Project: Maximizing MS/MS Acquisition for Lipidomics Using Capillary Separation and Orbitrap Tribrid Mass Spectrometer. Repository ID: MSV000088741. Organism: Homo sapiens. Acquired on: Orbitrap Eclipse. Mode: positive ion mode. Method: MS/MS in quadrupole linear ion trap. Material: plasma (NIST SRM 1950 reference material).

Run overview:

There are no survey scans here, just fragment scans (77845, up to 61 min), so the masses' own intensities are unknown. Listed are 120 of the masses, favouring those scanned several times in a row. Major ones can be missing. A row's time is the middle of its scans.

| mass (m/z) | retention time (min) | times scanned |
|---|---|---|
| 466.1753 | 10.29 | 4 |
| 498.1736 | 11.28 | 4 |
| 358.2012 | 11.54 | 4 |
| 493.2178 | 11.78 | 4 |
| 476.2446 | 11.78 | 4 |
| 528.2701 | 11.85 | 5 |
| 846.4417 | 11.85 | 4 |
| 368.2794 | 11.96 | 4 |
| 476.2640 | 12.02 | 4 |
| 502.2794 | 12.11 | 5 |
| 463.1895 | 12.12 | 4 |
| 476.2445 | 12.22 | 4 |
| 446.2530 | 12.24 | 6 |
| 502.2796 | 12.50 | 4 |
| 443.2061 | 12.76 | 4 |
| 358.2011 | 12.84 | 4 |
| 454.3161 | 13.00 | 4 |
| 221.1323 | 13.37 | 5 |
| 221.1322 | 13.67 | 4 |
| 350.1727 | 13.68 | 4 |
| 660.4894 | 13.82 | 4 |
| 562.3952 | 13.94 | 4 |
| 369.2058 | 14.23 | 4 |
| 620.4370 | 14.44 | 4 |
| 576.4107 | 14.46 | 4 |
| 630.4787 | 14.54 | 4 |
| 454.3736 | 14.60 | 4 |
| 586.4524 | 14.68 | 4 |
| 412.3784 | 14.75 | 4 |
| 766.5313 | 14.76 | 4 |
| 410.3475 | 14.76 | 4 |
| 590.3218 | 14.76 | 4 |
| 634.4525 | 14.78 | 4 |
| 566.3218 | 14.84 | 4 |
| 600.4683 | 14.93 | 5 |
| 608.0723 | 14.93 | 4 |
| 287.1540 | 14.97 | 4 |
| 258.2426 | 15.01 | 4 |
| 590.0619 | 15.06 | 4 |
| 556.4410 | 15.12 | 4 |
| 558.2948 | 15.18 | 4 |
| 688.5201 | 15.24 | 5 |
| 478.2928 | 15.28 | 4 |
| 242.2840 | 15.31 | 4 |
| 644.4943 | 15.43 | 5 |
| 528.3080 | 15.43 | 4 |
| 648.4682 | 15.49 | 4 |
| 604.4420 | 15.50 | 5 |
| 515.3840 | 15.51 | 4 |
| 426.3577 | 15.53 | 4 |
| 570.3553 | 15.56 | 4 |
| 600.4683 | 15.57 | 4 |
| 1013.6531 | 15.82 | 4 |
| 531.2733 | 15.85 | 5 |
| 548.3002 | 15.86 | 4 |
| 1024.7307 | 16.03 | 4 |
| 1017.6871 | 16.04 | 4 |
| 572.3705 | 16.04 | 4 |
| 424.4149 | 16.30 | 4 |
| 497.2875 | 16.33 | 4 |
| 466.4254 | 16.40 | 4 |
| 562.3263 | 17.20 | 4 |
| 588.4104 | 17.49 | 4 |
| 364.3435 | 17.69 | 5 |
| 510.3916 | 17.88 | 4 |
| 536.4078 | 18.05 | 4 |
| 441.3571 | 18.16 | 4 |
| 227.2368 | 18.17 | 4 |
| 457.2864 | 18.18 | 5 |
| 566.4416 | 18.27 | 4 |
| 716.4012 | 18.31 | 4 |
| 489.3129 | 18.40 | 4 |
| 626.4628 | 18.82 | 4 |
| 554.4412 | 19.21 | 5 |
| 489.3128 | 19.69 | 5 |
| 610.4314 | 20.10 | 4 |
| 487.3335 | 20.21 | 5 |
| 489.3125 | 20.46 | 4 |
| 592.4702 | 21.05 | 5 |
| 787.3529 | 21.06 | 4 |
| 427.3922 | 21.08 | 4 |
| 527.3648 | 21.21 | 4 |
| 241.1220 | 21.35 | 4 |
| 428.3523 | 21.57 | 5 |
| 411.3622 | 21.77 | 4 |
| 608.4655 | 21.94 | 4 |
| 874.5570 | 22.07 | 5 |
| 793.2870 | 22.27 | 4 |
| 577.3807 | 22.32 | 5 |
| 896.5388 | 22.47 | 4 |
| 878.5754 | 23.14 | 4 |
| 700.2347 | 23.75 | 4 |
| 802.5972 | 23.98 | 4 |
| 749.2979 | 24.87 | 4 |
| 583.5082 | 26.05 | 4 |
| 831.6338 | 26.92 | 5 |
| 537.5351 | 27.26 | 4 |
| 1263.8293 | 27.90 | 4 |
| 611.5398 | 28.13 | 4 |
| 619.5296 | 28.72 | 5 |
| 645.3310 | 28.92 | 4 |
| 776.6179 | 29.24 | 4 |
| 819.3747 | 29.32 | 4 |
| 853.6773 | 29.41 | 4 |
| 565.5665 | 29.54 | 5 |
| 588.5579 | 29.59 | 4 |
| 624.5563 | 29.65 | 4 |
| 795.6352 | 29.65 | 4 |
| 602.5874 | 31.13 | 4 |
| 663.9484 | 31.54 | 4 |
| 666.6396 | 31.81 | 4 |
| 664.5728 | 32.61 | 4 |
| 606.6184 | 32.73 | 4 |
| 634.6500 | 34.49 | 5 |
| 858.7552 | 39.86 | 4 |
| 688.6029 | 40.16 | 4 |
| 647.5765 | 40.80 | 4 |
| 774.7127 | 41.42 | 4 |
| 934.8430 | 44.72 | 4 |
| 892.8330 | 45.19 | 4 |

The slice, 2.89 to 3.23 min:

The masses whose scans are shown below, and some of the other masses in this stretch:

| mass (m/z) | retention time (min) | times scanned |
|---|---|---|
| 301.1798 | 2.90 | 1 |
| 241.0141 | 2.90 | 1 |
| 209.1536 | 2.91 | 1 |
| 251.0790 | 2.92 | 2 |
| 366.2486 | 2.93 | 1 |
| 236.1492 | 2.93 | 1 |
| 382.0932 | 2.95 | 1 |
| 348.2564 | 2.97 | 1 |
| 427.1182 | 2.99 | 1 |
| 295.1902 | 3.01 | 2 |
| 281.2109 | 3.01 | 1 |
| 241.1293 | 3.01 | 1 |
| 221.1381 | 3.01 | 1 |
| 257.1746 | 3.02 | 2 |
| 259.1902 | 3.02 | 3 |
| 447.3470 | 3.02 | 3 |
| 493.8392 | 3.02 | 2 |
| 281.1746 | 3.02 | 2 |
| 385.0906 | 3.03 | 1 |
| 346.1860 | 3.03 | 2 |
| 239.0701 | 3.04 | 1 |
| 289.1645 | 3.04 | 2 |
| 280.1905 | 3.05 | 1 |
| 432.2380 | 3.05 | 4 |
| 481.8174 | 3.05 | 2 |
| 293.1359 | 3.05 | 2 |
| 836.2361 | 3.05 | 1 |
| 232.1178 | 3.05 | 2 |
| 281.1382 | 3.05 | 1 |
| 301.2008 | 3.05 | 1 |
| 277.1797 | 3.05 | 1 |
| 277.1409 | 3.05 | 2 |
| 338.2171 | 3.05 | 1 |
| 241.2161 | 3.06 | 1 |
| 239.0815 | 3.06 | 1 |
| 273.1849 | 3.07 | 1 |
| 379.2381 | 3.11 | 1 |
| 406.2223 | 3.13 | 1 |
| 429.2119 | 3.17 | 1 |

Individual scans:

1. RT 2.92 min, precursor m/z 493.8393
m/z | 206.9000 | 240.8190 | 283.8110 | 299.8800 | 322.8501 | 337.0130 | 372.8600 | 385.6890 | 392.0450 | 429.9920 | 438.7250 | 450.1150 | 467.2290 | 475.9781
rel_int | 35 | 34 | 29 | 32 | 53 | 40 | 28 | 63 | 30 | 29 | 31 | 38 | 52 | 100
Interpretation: Likely inorganic or metal-containing ion. Confidence 0.65.

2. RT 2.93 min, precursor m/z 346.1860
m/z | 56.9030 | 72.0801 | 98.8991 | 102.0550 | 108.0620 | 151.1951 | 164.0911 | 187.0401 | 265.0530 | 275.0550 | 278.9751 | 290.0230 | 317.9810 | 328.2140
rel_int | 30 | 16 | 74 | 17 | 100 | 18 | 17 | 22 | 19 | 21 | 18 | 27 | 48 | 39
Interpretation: No confident match or formula.

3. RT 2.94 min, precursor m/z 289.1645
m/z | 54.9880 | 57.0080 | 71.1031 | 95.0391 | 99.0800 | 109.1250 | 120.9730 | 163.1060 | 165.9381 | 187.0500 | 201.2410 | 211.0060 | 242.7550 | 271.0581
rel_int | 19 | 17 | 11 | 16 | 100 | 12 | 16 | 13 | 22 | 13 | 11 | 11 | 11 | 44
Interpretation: Ion formula probably C14H25O6+.

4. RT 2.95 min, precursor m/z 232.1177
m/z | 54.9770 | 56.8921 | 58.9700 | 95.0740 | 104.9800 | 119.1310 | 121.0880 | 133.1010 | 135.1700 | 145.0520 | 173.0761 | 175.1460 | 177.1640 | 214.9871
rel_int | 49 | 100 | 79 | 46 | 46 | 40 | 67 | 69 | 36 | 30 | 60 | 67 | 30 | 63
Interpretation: No confident match or formula.

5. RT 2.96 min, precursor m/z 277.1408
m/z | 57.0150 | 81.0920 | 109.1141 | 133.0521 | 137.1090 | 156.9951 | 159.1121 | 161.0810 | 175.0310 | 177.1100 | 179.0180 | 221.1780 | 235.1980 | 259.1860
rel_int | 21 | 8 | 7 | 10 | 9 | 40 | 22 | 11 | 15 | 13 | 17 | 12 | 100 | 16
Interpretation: Not annotated.

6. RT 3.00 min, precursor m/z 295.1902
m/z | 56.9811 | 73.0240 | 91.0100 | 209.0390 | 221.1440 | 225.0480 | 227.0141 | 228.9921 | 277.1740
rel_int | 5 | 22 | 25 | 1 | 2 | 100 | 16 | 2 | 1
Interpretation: Likely siloxane background ion. This scan alone may not settle the call. Confidence 0.93.

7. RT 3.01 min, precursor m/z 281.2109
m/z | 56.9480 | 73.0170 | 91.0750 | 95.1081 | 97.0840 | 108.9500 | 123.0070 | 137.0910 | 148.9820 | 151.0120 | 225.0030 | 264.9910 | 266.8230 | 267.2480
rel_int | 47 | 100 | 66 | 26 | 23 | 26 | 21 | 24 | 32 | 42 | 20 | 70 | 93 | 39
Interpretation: Ion formula probably C17H29O3+. Some main peaks are unassigned, so the spectrum may be mixed.

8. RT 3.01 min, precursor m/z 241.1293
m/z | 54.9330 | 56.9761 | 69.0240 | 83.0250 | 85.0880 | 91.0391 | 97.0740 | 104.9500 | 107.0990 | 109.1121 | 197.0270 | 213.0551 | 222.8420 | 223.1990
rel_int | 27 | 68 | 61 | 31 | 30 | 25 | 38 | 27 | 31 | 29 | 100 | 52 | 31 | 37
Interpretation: No annotation.

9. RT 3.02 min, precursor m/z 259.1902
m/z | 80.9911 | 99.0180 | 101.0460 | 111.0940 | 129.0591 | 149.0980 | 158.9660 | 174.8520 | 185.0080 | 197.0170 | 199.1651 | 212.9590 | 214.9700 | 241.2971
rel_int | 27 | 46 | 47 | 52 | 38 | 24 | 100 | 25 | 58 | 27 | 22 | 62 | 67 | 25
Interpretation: Unassigned.

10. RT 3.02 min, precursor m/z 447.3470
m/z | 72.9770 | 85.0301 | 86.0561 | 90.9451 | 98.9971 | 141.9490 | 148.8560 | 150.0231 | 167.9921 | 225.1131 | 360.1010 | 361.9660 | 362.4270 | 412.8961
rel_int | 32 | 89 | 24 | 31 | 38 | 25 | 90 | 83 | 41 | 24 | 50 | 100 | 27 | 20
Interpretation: Ion formula probably C28H47O4+. Some main peaks are unassigned, so the spectrum may be mixed.

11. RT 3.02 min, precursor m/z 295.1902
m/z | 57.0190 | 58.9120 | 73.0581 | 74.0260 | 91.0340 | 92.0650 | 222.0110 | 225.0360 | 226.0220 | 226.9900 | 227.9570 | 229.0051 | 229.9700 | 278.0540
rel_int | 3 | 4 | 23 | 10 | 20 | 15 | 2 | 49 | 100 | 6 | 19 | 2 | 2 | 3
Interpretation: Likely siloxane background ion. This scan alone may not settle the call. Confidence 0.93.

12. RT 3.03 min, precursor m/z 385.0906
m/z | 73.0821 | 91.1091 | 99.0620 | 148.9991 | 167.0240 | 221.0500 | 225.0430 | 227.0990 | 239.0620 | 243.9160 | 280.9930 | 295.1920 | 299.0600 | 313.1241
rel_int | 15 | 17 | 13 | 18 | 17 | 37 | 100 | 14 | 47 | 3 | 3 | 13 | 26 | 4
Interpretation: Likely siloxane background ion. This scan alone may not settle the call. Confidence 0.93.

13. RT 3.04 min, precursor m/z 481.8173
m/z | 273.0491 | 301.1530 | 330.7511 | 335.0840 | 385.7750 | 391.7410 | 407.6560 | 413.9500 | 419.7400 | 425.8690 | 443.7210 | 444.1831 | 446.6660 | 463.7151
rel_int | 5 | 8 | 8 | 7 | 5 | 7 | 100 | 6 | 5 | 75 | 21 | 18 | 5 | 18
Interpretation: Likely inorganic or metal-containing ion. Confidence 0.65.

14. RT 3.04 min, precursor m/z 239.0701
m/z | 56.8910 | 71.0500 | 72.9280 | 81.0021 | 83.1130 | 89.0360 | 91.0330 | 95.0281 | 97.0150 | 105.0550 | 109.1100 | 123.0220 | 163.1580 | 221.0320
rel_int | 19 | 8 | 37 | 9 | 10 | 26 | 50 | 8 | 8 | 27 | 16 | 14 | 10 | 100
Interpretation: Ion formula probably C15H11O3+. This scan alone may not settle the call. Some main peaks are unassigned, so the spectrum may be mixed.

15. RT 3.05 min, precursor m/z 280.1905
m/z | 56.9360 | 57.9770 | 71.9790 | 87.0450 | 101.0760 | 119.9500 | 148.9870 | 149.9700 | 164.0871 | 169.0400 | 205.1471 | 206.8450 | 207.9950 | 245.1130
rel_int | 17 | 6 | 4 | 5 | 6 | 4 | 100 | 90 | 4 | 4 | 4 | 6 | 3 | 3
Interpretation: Ion formula probably C16H26NO3+. Some main peaks are unassigned, so the spectrum may be mixed.

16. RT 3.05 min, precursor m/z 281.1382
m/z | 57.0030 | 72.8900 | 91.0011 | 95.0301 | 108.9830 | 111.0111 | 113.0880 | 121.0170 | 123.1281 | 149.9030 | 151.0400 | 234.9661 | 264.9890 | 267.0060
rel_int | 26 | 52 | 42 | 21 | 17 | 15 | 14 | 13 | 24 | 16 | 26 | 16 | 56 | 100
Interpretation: Ion formula probably C15H21O5+. Some main peaks are unassigned, so the spectrum may be mixed.

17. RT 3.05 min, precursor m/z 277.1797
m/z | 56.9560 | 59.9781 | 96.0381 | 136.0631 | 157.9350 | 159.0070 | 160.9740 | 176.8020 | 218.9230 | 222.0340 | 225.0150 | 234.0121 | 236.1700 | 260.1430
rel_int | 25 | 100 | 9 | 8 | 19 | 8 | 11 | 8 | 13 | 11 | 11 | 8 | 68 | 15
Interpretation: Ion formula probably C17H25O3+. This ion alone may not settle the call. Some main peaks are unassigned, so the spectrum may be mixed.

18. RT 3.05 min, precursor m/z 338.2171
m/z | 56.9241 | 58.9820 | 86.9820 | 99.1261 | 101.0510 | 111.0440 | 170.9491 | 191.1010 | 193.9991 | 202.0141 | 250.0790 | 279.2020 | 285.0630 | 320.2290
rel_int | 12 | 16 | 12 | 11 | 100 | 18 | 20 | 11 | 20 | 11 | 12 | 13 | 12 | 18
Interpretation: No confident match or formula.

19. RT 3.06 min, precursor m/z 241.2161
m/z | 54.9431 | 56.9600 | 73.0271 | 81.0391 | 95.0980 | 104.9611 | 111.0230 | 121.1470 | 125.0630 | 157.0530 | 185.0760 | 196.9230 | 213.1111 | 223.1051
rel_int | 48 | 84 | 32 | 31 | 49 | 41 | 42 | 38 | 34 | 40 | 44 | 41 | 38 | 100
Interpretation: Ion formula probably C15H29O2+. Some main peaks are unassigned, so the spectrum may be mixed.

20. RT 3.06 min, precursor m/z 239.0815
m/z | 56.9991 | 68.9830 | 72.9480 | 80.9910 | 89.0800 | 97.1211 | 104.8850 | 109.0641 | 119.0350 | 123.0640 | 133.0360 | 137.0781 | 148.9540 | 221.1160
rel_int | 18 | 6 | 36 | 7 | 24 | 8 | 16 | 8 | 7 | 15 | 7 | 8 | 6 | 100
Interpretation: Ion formula probably C14H11N2O2+. This scan alone may not settle the call. Some main peaks are unassigned, so the spectrum may be mixed.

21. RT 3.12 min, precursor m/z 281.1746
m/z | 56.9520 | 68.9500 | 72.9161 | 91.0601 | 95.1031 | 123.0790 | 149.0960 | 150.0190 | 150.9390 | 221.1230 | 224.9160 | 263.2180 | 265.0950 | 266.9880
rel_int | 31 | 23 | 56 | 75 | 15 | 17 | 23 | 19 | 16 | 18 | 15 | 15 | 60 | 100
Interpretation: Ion formula probably C16H25O4+. Some main peaks are unassigned, so the spectrum may be mixed.

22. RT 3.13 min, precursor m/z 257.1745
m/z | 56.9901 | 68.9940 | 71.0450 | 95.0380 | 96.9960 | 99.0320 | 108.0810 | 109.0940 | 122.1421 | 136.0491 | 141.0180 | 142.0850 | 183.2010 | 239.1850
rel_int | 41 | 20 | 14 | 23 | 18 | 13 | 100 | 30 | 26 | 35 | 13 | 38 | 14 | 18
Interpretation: Not annotated.

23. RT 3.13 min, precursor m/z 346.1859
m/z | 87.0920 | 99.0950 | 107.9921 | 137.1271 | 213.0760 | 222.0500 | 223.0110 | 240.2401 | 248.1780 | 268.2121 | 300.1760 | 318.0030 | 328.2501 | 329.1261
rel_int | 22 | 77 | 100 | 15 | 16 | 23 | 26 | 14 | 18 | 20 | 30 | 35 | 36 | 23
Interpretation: Ion formula probably C16H28NO7+.

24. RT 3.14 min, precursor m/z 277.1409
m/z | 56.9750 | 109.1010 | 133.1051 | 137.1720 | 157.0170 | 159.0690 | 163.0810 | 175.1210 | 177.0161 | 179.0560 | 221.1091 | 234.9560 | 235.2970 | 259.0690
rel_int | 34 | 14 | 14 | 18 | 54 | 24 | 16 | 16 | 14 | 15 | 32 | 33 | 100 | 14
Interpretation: Unknown.

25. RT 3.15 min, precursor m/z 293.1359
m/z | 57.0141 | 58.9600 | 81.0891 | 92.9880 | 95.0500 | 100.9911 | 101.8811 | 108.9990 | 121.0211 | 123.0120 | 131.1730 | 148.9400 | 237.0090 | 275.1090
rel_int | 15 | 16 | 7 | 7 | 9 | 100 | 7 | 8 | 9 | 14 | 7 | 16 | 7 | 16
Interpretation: Ion formula probably C14H22NaO5+. This ion alone may not settle the call. Some main peaks are unassigned, so the spectrum may be mixed.

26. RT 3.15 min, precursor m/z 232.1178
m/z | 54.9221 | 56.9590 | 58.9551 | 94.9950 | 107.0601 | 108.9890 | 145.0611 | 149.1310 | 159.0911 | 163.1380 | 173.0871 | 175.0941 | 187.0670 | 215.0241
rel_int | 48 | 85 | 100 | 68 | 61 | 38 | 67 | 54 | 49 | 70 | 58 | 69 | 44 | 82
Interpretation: Ion formula probably C10H18NO5+. This spectrum alone may not be enough to confirm it. Some main peaks are unassigned, so the spectrum may be mixed.

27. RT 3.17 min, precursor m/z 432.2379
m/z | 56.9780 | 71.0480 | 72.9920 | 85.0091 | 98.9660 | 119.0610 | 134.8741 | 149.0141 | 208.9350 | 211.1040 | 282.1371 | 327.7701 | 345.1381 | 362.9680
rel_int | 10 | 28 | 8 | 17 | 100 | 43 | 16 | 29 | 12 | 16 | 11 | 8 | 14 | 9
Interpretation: No confident match or formula.

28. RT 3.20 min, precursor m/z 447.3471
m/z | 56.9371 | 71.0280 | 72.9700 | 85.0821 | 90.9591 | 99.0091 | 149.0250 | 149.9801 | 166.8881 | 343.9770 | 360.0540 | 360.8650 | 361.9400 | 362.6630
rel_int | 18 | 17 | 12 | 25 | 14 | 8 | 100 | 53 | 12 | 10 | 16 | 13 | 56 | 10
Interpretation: Ion formula probably C28H47O4+. Some main peaks are unassigned, so the spectrum may be mixed.

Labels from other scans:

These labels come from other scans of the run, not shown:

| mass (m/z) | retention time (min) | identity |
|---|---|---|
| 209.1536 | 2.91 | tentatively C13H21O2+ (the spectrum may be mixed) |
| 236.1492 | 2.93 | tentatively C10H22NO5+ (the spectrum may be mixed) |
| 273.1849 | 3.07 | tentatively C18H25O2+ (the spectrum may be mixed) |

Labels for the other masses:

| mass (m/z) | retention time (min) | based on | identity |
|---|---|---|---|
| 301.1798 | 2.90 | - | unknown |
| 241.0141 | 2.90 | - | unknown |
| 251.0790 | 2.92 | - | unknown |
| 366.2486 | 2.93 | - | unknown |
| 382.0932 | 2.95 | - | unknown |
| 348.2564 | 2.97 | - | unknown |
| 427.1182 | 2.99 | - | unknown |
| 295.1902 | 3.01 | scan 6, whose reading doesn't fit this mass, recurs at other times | unknown (perhaps background, or a peak's tail) |
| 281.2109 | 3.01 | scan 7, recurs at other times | tentatively C17H29O3+ (the spectrum may be mixed) (perhaps background, or a peak's tail) |
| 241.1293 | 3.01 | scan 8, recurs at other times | unknown (perhaps background, or a peak's tail) |
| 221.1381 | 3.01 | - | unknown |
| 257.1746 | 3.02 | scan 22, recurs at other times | unknown (perhaps background, or a peak's tail) |
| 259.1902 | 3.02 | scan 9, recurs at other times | unknown (perhaps background, or a peak's tail) |
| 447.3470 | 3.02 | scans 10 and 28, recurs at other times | tentatively C28H47O4+ (the spectrum may be mixed) (perhaps background, or a peak's tail) |
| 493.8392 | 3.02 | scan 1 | probably an inorganic or metal-containing ion |
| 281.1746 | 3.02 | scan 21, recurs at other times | tentatively C16H25O4+ (the spectrum may be mixed) (perhaps background, or a peak's tail) |
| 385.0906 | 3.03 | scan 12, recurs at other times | probably a siloxane background ion (perhaps background, or a peak's tail) |
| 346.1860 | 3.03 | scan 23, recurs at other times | tentatively C16H28NO7+ (perhaps background, or a peak's tail) |
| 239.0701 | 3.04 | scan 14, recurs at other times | tentatively C15H11O3+ (the spectrum may be mixed) (perhaps background, or a peak's tail) |
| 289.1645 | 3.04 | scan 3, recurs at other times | tentatively C14H25O6+ (perhaps background, or a peak's tail) |
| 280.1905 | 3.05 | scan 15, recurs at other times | tentatively C16H26NO3+ (the spectrum may be mixed) (perhaps background, or a peak's tail) |
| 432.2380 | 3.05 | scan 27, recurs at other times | unknown (perhaps background, or a peak's tail) |
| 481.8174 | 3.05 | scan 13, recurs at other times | probably an inorganic or metal-containing ion (perhaps background, or a peak's tail) |
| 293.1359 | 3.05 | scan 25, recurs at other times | tentatively C14H22NaO5+ (the spectrum may be mixed) (perhaps background, or a peak's tail) |
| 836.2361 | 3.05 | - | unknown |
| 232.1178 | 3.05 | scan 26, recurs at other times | tentatively C10H18NO5+ (the spectrum may be mixed) (perhaps background, or a peak's tail) |
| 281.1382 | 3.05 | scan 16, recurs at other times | tentatively C15H21O5+ (the spectrum may be mixed) (perhaps background, or a peak's tail) |
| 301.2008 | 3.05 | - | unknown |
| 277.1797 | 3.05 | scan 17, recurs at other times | tentatively C17H25O3+ (the spectrum may be mixed) (perhaps background, or a peak's tail) |
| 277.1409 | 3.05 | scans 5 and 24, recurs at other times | unknown (perhaps background, or a peak's tail) |
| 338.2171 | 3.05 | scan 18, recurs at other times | unknown (perhaps background, or a peak's tail) |
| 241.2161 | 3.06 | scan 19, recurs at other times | tentatively C15H29O2+ (the spectrum may be mixed) (perhaps background, or a peak's tail) |
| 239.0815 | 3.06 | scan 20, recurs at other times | tentatively C14H11N2O2+ (the spectrum may be mixed) (perhaps background, or a peak's tail) |
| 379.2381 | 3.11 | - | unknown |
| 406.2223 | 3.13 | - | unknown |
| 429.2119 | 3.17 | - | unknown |